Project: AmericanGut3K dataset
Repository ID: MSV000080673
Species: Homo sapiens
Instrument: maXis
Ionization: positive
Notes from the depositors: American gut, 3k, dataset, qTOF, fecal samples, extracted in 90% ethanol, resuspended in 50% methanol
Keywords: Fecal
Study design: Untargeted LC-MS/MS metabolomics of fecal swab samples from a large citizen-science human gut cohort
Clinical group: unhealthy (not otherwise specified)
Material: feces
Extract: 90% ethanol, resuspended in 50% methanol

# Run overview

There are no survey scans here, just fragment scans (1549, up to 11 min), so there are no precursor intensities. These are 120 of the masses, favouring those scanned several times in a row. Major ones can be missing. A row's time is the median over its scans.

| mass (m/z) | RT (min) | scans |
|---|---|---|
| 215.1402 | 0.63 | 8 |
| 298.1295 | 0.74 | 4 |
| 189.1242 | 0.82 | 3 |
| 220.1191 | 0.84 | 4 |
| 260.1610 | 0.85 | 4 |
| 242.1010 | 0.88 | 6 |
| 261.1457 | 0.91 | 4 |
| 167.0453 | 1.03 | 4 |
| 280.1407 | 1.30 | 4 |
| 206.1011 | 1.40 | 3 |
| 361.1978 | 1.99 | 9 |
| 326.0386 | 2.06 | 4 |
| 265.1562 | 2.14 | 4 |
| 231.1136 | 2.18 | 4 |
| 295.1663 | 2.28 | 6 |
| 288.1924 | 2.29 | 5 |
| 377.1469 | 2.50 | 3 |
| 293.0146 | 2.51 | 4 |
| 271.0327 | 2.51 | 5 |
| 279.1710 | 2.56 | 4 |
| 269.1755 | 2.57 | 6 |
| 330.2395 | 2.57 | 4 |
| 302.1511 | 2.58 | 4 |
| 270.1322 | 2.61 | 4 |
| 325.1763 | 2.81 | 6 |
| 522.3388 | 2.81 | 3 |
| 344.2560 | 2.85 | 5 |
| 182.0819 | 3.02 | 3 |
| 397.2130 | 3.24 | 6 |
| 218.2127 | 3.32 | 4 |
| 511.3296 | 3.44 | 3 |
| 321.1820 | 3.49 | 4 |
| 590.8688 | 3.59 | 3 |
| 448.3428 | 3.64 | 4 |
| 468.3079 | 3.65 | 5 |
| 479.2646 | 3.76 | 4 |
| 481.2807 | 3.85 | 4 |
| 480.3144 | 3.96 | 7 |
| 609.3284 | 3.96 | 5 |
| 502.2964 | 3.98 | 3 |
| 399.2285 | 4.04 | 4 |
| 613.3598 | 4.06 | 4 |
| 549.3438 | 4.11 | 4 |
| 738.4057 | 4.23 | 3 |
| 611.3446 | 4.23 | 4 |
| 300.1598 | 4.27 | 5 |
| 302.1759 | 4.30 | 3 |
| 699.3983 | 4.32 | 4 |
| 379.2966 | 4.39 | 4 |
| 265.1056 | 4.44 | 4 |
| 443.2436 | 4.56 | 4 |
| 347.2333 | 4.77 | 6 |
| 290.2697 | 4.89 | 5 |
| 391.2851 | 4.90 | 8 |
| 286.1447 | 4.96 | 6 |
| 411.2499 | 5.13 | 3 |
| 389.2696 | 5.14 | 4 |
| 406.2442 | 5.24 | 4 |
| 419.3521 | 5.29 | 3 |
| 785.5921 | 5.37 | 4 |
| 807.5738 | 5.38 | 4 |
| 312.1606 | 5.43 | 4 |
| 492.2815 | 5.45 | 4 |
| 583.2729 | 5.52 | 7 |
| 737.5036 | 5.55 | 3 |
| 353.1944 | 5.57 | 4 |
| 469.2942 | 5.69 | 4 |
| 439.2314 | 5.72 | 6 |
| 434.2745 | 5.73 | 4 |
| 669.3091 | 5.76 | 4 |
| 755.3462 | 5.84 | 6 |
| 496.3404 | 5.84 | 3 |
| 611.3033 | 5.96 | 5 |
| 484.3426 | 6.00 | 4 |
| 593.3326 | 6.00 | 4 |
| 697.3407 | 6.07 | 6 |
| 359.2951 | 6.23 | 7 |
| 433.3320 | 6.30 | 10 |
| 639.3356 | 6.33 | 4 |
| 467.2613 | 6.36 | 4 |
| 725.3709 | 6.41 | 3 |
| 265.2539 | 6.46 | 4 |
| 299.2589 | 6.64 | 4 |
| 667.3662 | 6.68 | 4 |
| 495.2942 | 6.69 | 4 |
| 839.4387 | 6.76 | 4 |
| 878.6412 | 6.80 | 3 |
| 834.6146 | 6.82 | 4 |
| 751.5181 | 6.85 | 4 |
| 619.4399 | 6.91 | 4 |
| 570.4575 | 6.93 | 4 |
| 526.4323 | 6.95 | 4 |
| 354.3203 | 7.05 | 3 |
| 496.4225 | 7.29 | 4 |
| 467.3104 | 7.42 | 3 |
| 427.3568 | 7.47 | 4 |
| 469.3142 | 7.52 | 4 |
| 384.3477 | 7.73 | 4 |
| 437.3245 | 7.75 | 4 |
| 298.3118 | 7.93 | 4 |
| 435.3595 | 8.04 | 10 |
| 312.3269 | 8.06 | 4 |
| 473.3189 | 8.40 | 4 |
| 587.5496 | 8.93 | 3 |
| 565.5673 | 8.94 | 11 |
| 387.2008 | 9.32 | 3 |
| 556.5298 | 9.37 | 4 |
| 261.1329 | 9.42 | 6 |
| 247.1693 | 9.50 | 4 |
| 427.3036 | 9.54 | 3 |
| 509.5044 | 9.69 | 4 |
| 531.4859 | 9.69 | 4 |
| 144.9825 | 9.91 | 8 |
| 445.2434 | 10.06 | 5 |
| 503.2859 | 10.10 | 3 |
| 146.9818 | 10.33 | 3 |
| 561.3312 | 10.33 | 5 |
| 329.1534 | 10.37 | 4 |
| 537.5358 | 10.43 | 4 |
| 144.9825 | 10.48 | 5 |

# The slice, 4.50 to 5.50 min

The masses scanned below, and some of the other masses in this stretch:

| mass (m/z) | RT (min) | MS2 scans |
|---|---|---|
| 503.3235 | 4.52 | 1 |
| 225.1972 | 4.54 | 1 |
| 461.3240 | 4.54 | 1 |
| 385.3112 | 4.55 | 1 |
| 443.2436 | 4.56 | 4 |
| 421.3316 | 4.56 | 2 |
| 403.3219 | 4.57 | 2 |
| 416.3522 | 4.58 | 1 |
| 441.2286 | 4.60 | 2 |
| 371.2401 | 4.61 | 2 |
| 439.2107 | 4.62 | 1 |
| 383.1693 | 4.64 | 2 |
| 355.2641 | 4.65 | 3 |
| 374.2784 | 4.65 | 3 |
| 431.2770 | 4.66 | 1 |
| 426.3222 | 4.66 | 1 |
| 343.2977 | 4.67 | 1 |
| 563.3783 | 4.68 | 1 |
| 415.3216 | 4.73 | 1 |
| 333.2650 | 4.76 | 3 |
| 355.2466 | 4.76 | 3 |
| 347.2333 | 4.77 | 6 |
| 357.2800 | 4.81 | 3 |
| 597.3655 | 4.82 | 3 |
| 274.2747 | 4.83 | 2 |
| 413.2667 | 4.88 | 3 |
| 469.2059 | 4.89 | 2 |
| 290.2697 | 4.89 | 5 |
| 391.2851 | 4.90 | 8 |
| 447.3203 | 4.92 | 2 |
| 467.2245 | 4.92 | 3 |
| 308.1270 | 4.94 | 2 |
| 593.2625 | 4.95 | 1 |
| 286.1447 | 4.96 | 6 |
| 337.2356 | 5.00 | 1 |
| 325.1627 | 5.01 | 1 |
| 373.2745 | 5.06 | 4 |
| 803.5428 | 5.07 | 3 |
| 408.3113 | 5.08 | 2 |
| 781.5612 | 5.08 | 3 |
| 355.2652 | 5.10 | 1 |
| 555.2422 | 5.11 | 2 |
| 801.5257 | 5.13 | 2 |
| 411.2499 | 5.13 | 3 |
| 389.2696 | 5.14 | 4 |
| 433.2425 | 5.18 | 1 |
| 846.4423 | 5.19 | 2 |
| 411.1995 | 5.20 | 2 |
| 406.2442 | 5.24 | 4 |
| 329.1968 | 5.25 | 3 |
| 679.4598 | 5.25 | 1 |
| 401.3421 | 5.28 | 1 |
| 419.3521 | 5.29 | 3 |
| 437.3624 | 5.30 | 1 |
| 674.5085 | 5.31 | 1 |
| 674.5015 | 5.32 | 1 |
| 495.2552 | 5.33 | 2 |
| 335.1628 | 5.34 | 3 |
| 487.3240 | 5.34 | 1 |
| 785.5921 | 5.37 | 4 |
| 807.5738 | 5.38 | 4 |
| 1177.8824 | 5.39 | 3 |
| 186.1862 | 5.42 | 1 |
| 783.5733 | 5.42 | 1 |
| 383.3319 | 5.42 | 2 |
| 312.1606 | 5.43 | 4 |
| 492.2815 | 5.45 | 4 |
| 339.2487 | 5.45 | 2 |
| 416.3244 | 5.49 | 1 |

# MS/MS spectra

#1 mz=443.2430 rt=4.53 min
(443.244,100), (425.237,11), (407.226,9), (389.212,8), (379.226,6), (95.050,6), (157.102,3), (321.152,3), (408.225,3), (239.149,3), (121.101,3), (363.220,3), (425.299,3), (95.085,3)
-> Tentative composition C26H35O6+.

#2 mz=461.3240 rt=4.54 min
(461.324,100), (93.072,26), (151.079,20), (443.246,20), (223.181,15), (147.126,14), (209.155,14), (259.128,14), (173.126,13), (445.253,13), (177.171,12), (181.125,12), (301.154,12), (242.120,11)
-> Tentative composition C26H46NaO5+. This ion alone may not settle the call. Some main peaks are unassigned, so the spectrum may be mixed.

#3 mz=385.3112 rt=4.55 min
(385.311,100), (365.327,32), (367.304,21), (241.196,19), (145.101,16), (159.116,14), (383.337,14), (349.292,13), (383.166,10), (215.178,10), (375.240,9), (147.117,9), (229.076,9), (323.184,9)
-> Tentative composition C26H41O2+. A better scan would help confirm this.

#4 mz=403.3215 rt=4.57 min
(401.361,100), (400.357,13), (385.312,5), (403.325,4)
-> The ion is C26H43O3+. A better scan would help confirm this. Some main peaks are unassigned, so the spectrum may be mixed.

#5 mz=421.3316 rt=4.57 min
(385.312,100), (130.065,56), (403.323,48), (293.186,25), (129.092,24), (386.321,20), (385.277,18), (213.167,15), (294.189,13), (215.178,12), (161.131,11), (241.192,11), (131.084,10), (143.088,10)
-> Tentative composition C26H45O4+. This ion alone may not settle the call.

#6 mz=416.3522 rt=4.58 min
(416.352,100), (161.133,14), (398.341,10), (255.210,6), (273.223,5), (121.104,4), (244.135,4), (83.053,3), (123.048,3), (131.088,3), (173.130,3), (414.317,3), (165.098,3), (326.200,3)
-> The ion is C27H46NO2+.

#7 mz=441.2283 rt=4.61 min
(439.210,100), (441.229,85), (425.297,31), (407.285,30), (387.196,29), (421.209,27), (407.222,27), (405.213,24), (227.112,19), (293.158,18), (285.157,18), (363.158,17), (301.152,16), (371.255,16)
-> Tentative composition C26H33O6+. A better scan would help confirm this.

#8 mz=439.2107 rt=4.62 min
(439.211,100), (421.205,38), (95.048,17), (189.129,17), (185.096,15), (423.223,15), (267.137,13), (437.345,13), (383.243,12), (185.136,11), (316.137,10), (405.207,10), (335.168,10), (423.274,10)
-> Tentative composition C26H31O6+.

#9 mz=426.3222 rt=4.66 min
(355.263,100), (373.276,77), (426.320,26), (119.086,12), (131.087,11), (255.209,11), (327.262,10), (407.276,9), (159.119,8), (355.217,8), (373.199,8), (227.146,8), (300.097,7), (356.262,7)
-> [M+NH4]+ of C24H40O5; a weak lead is cholic acid, CC(CCC(=O)O)C1CCC2C3C(O)CC4CC(O)CCC4(C)C3CC(O)C12C or something close to it. Class: Steroids and steroid derivatives.
Annotated peaks:
- 119.086: C9H11+
- 355.263: C24H35O2+
- 426.320: precursor
Candidates for C24H40O5 [M+NH4]+, with the chance of each:
- cholic acid, CC(CCC(=O)O)C1CCC2C3C(O)CC4CC(O)CCC4(C)C3CC(O)C12C: 0.10
- 1,3,12-Trihydroxycholan-24-oic acid, CC(CCC(=O)O)C1CCC2C3CCC4CC(O)CC(O)C4(C)C3CC(O)C12C: 0.06
- Haemulcholate, CC(C(O)CC(=O)O)C1CCC2C3C(O)CC4CC(O)CCC4(C)C3CCC12C: 0.04
- 1beta,3alpha,7alpha-Trihydroxy-5beta-cholan-24-oic Acid, CC(CCC(=O)O)C1CCC2C3C(O)CC4CC(O)CC(O)C4(C)C3CCC12C: 0.03
- avicholic acid, CC(CCC(=O)O)C1C(O)CC2C3C(O)CC4CC(O)CCC4(C)C3CCC21C: 0.03
- none of these: 0.74

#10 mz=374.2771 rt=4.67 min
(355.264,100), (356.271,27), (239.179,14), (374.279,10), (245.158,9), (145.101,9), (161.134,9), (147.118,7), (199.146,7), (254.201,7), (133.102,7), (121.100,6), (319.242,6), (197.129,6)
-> Tentative composition C24H37O3+. The selected precursor is its M+1 isotope peak.

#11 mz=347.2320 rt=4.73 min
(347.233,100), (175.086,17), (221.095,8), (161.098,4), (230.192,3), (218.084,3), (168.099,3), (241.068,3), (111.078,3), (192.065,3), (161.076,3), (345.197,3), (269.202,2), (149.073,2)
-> Tentative composition C20H31N2O3+. A better scan would help confirm this.

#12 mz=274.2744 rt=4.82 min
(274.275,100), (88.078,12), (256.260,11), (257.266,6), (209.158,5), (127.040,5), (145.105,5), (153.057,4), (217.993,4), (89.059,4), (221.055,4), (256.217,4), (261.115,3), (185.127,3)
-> The ion is C16H36NO2+.

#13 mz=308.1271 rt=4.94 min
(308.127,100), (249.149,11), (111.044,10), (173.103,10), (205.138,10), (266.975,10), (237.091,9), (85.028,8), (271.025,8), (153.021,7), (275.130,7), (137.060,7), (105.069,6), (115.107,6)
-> The ion is C17H19NNaO3+. This ion alone may not settle the call.

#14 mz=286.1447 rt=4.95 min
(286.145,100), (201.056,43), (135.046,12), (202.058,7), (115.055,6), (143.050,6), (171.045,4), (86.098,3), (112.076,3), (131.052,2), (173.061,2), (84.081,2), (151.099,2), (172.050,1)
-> C17H19NO3, seen as [M+H]+. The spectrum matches Piperine, O=C(C=CC=Cc1ccc2c(c1)OCO2)N1CCCCC1 (MSI level 2). (Alkaloids and derivatives).
Annotated peaks:
- 84.081: C5H10N+ tetrahydropyridinium (piperidine type)
- 112.076: C6H10NO+ from *C(=O)N1CCCCC1
- 115.055: C9H7+ loss of C8H13NO3
- 143.050: C10H7O+ loss of C7H13NO2
- 286.145: precursor

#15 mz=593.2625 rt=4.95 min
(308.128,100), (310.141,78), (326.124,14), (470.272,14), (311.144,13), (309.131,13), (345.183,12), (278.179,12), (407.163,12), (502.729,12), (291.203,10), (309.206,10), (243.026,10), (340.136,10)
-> Elutes with scan 14, and the two masses fit one molecule, C17H19NO3, as [M+H]+ there and [2M+Na]+ here. The ion is then C34H38N2NaO6+.
Annotated peaks:
- 243.026: C11H8NaO5+
- 291.203: C15H28N2NaO2+
- 308.128: C19H18NO3+
- 309.206: C18H29O4+

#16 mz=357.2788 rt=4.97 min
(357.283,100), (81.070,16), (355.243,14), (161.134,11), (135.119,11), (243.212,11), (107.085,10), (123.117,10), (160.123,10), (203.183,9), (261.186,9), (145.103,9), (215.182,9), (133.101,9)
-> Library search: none. No confident formula. Small ions: 133.101 C10H13+, 123.117 C9H15+, 107.085 C8H11+, 81.070 C6H9+.

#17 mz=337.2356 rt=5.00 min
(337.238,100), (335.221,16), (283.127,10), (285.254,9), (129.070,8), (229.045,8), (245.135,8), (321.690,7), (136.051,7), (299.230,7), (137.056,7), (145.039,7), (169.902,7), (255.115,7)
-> Tentative composition C20H33O4+. A better scan would help confirm this.

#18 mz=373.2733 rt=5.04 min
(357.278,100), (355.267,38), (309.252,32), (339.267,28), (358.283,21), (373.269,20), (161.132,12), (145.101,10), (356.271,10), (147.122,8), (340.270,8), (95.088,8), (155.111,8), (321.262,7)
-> The ion is C24H37O3+.

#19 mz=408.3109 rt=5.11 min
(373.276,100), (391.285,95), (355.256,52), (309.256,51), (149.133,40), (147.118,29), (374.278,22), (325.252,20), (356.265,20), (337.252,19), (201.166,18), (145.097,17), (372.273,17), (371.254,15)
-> Tentative composition C24H42NO4+. A better scan would help confirm this.

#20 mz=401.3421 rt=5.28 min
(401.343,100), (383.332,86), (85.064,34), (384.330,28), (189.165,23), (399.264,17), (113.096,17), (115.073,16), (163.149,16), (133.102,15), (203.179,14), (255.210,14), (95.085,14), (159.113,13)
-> The ion is C27H45O2+.

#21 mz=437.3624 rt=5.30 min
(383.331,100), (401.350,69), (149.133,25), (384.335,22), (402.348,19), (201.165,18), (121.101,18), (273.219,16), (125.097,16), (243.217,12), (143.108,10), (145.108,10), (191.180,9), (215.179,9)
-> The ion is C27H49O4+.

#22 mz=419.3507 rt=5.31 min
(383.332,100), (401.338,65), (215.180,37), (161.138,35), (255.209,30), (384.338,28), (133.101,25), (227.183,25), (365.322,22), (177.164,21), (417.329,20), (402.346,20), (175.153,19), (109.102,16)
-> The ion is C27H47O3+.

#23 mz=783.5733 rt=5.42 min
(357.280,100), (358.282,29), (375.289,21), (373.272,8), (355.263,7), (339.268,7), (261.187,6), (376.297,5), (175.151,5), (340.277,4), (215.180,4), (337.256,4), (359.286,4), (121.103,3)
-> [M+H]+ of C48H78O8; a weak lead is CC(CCC(=O)O)C1CCC2C3C(O)CC4CC(OC(=O)CCC(C)C5CCC6C7C(O)CC8CC(O)CCC8(C)C7CC(O)C56C)CCC4(C)C3CCC12C or something close to it. Class: Steroids and steroid derivatives. A better scan would help confirm this.
Annotated peaks:
- 339.268: C24H35O+
- 355.263: C24H35O2+
- 357.280: C24H37O2+
- 373.272: C24H37O3+
- 375.289: C24H39O3+
Candidates for C48H78O8 [M+H]+, with the chance of each:
- CC(CCC(=O)O)C1CCC2C3C(O)CC4CC(OC(=O)CCC(C)C5CCC6C7C(O)CC8CC(O)CCC8(C)C7CC(O)C56C)CCC4(C)C3CCC12C: 0.28
- CC(CCC(=O)OC1CCC2(C)C(C1)CC(O)C1C2CC(O)C2(C)C(C(C)CCC(=O)O)CCC12)C1CCC2C3CCC4CC(O)CCC4(C)C3CC(O)C12C: 0.15
- CC(CCC(=O)OC(=O)CCC(C)C1CCC2C3C(O)CC4CC(O)CCC4(C)C3CC(O)C12C)C1CCC2C3C(O)CC4CC(O)CCC4(C)C3CCC12C: 0.11
- CC(CCC(=O)OC1CCC2(C)C(C1)CC(O)C1C2CC(O)C2(C)C(C(C)CCC(=O)O)CCC12)C1CCC2C3C(O)CC4CC(O)CCC4(C)C3CCC12C: 0.10
- none of these: 0.36

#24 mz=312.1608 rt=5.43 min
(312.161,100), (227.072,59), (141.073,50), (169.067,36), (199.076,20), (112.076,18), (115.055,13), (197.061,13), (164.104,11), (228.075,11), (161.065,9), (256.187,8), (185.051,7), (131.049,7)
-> The ion is C19H22NO3+. A better scan would help confirm this.

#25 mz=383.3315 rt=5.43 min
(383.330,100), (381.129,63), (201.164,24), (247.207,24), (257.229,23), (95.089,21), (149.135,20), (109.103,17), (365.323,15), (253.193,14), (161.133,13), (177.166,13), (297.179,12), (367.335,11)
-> Tentative composition C27H43O+.

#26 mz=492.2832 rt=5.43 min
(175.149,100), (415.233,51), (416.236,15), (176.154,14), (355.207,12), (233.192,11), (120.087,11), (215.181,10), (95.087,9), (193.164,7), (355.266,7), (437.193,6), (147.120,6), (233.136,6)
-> Tentative composition C23H42NO10+. A better scan would help confirm this.

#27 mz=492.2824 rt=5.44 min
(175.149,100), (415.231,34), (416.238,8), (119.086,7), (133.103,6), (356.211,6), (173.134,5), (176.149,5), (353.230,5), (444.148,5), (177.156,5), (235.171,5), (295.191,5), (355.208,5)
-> The ion is C23H42NO10+. A better scan would help confirm this.

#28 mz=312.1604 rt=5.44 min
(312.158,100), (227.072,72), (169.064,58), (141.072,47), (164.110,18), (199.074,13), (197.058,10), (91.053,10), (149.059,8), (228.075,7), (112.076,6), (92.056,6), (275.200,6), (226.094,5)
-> Tentative composition C19H22NO3+.

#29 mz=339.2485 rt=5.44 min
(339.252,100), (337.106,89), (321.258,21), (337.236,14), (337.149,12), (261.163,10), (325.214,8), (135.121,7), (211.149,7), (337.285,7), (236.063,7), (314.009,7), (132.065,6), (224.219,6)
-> Tentative composition C18H36NaO4+. A better scan would help confirm this.

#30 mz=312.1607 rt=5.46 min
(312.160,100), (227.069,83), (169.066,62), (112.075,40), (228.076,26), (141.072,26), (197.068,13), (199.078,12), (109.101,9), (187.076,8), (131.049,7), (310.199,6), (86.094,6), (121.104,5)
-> Tentatively Piperettine, O=C(C=CC=CC=Cc1ccc2c(c1)OCO2)N1CCCCC1 (C19H21NO3, [M+H]+). Class: Benzodioxoles. A better scan would help confirm this.
Annotated peaks:
- 109.101: C8H13+
- 112.075: C6H10NO+
- 131.049: C9H7O+ loss of C10H15NO2
- 227.069: C14H11O3+ loss of C5H11N
- 228.076: C14H12O3+•
- 312.160: precursor
Candidates for C19H21NO3 [M+H]+, with the chance of each:
- Piperettine, O=C(C=CC=CC=Cc1ccc2c(c1)OCO2)N1CCCCC1: 0.58
- none of these: 0.42

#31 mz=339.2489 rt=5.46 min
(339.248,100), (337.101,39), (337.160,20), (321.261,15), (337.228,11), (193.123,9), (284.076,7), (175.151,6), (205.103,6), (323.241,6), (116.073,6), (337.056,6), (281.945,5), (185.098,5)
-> Tentative composition C18H36NaO4+. A better scan would help confirm this.

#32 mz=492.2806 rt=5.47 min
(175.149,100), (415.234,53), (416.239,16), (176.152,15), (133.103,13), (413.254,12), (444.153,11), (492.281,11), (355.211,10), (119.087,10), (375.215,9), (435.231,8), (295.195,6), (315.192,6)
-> The ion is C23H42NO10+. A better scan would help confirm this.

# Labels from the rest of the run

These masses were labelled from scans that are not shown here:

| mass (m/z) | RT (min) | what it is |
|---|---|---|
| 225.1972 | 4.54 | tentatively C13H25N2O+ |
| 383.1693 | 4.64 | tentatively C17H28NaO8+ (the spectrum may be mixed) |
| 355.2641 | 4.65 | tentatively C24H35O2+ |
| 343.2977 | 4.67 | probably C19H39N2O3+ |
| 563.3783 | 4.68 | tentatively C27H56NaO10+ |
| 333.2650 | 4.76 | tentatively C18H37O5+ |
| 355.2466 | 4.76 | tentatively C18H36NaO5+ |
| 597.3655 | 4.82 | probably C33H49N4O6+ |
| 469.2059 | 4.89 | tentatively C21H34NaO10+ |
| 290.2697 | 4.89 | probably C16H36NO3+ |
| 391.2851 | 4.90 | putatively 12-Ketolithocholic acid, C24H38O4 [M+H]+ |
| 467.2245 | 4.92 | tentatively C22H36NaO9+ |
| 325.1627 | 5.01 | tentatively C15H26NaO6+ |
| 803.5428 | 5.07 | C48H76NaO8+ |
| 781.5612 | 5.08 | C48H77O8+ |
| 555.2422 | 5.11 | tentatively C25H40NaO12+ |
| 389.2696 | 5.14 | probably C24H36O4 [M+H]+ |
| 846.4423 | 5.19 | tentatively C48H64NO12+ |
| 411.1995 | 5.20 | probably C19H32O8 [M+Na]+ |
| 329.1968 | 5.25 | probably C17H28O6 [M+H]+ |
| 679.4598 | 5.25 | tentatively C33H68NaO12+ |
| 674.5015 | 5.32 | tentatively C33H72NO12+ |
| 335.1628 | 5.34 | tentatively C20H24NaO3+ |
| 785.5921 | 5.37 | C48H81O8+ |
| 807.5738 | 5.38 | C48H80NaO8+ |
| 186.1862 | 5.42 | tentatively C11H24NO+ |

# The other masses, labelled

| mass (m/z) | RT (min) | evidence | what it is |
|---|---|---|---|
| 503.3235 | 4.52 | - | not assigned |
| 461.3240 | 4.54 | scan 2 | tentatively C26H46NaO5+ (the spectrum may be mixed) |
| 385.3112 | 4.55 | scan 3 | tentatively C26H41O2+ |
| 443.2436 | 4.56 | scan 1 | tentatively C26H35O6+ |
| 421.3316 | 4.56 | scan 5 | tentatively C26H45O4+ |
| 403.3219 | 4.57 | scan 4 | probably C26H43O3+ (the spectrum may be mixed) |
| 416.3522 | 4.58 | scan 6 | probably C27H46NO2+ |
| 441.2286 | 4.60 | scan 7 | tentatively C26H33O6+ |
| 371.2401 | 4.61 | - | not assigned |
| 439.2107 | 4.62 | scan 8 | tentatively C26H31O6+ |
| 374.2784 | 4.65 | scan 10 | perhaps an isotope peak of C24H37O3+ |
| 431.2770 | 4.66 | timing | probably [M+Na]+ of the molecule that gives 426.3222 (tentatively cholic acid or an isomer) |
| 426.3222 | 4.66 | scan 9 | tentatively cholic acid or an isomer, C24H40O5 [M+NH4]+ |
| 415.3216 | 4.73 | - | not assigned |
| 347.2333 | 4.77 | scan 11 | tentatively C20H31N2O3+ |
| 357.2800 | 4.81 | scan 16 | not assigned |
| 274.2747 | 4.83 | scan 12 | probably C16H36NO2+ |
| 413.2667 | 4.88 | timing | probably [M+Na]+ of the molecule that gives 391.2851 (putatively 12-Ketolithocholic acid) |
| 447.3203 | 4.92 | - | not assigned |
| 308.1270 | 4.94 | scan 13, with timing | probably [M+Na]+ of the molecule that gives 286.1447 (putatively Piperine) |
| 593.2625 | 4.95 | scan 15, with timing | probably [2M+Na]+ of the molecule that gives 286.1447 (putatively Piperine) |
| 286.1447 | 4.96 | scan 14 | putatively Piperine, C17H19NO3 [M+H]+ |
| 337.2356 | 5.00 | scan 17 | tentatively C20H33O4+ |
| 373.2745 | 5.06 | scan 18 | probably C24H37O3+ |
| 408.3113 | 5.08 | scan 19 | tentatively C24H42NO4+ |
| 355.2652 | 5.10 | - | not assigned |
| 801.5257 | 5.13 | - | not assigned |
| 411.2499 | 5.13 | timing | probably [M+Na]+ of the molecule that gives 389.2696 (C24H36O4) |
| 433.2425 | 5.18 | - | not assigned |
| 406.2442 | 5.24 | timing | probably [M+NH4]+ of the molecule that gives 411.1995 (C19H32O8) |
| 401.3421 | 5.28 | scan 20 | probably C27H45O2+ |
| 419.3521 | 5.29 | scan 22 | probably C27H47O3+ |
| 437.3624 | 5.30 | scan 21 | probably C27H49O4+ |
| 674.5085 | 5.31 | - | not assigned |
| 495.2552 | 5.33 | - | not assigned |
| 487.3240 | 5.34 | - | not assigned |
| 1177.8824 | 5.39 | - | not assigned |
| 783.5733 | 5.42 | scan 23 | tentatively CC(CCC(=O)O)C1CCC2C3C(O)CC4CC(OC(=O)CCC(C)C5CCC6C7C(O)CC8CC(O)CCC8(C)C7CC(O)C56C)CCC4(C)C3CCC12C or an isomer, C48H78O8 [M+H]+ |
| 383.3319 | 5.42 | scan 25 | tentatively C27H43O+ |
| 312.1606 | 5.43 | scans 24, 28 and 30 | tentatively Piperettine, C19H21NO3 [M+H]+ |
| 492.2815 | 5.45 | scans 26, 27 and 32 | tentatively C23H42NO10+ |
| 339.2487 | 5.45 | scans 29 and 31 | tentatively C18H36NaO4+ |
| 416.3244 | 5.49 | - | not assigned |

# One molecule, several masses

- At 4.66 min, 2 masses probably come from one molecule, tentatively cholic acid or an isomer (C24H40O5): 426.3222 [M+NH4]+ and 431.2770 [M+Na]+.
- At 4.90 min, 2 masses probably come from one molecule, putatively 12-Ketolithocholic acid (C24H38O4): 391.2851 [M+H]+ and 413.2667 [M+Na]+.
- At 4.96 min, 3 masses probably come from one molecule, putatively Piperine (C17H19NO3): 286.1447 [M+H]+, 308.1270 [M+Na]+ and 593.2625 [2M+Na]+.
- At 5.14 min, 2 masses probably come from one molecule, C24H36O4: 389.2696 [M+H]+ and 411.2499 [M+Na]+.
- At 5.20 min, 2 masses probably come from one molecule, C19H32O8: 411.1995 [M+Na]+ and 406.2442 [M+NH4]+.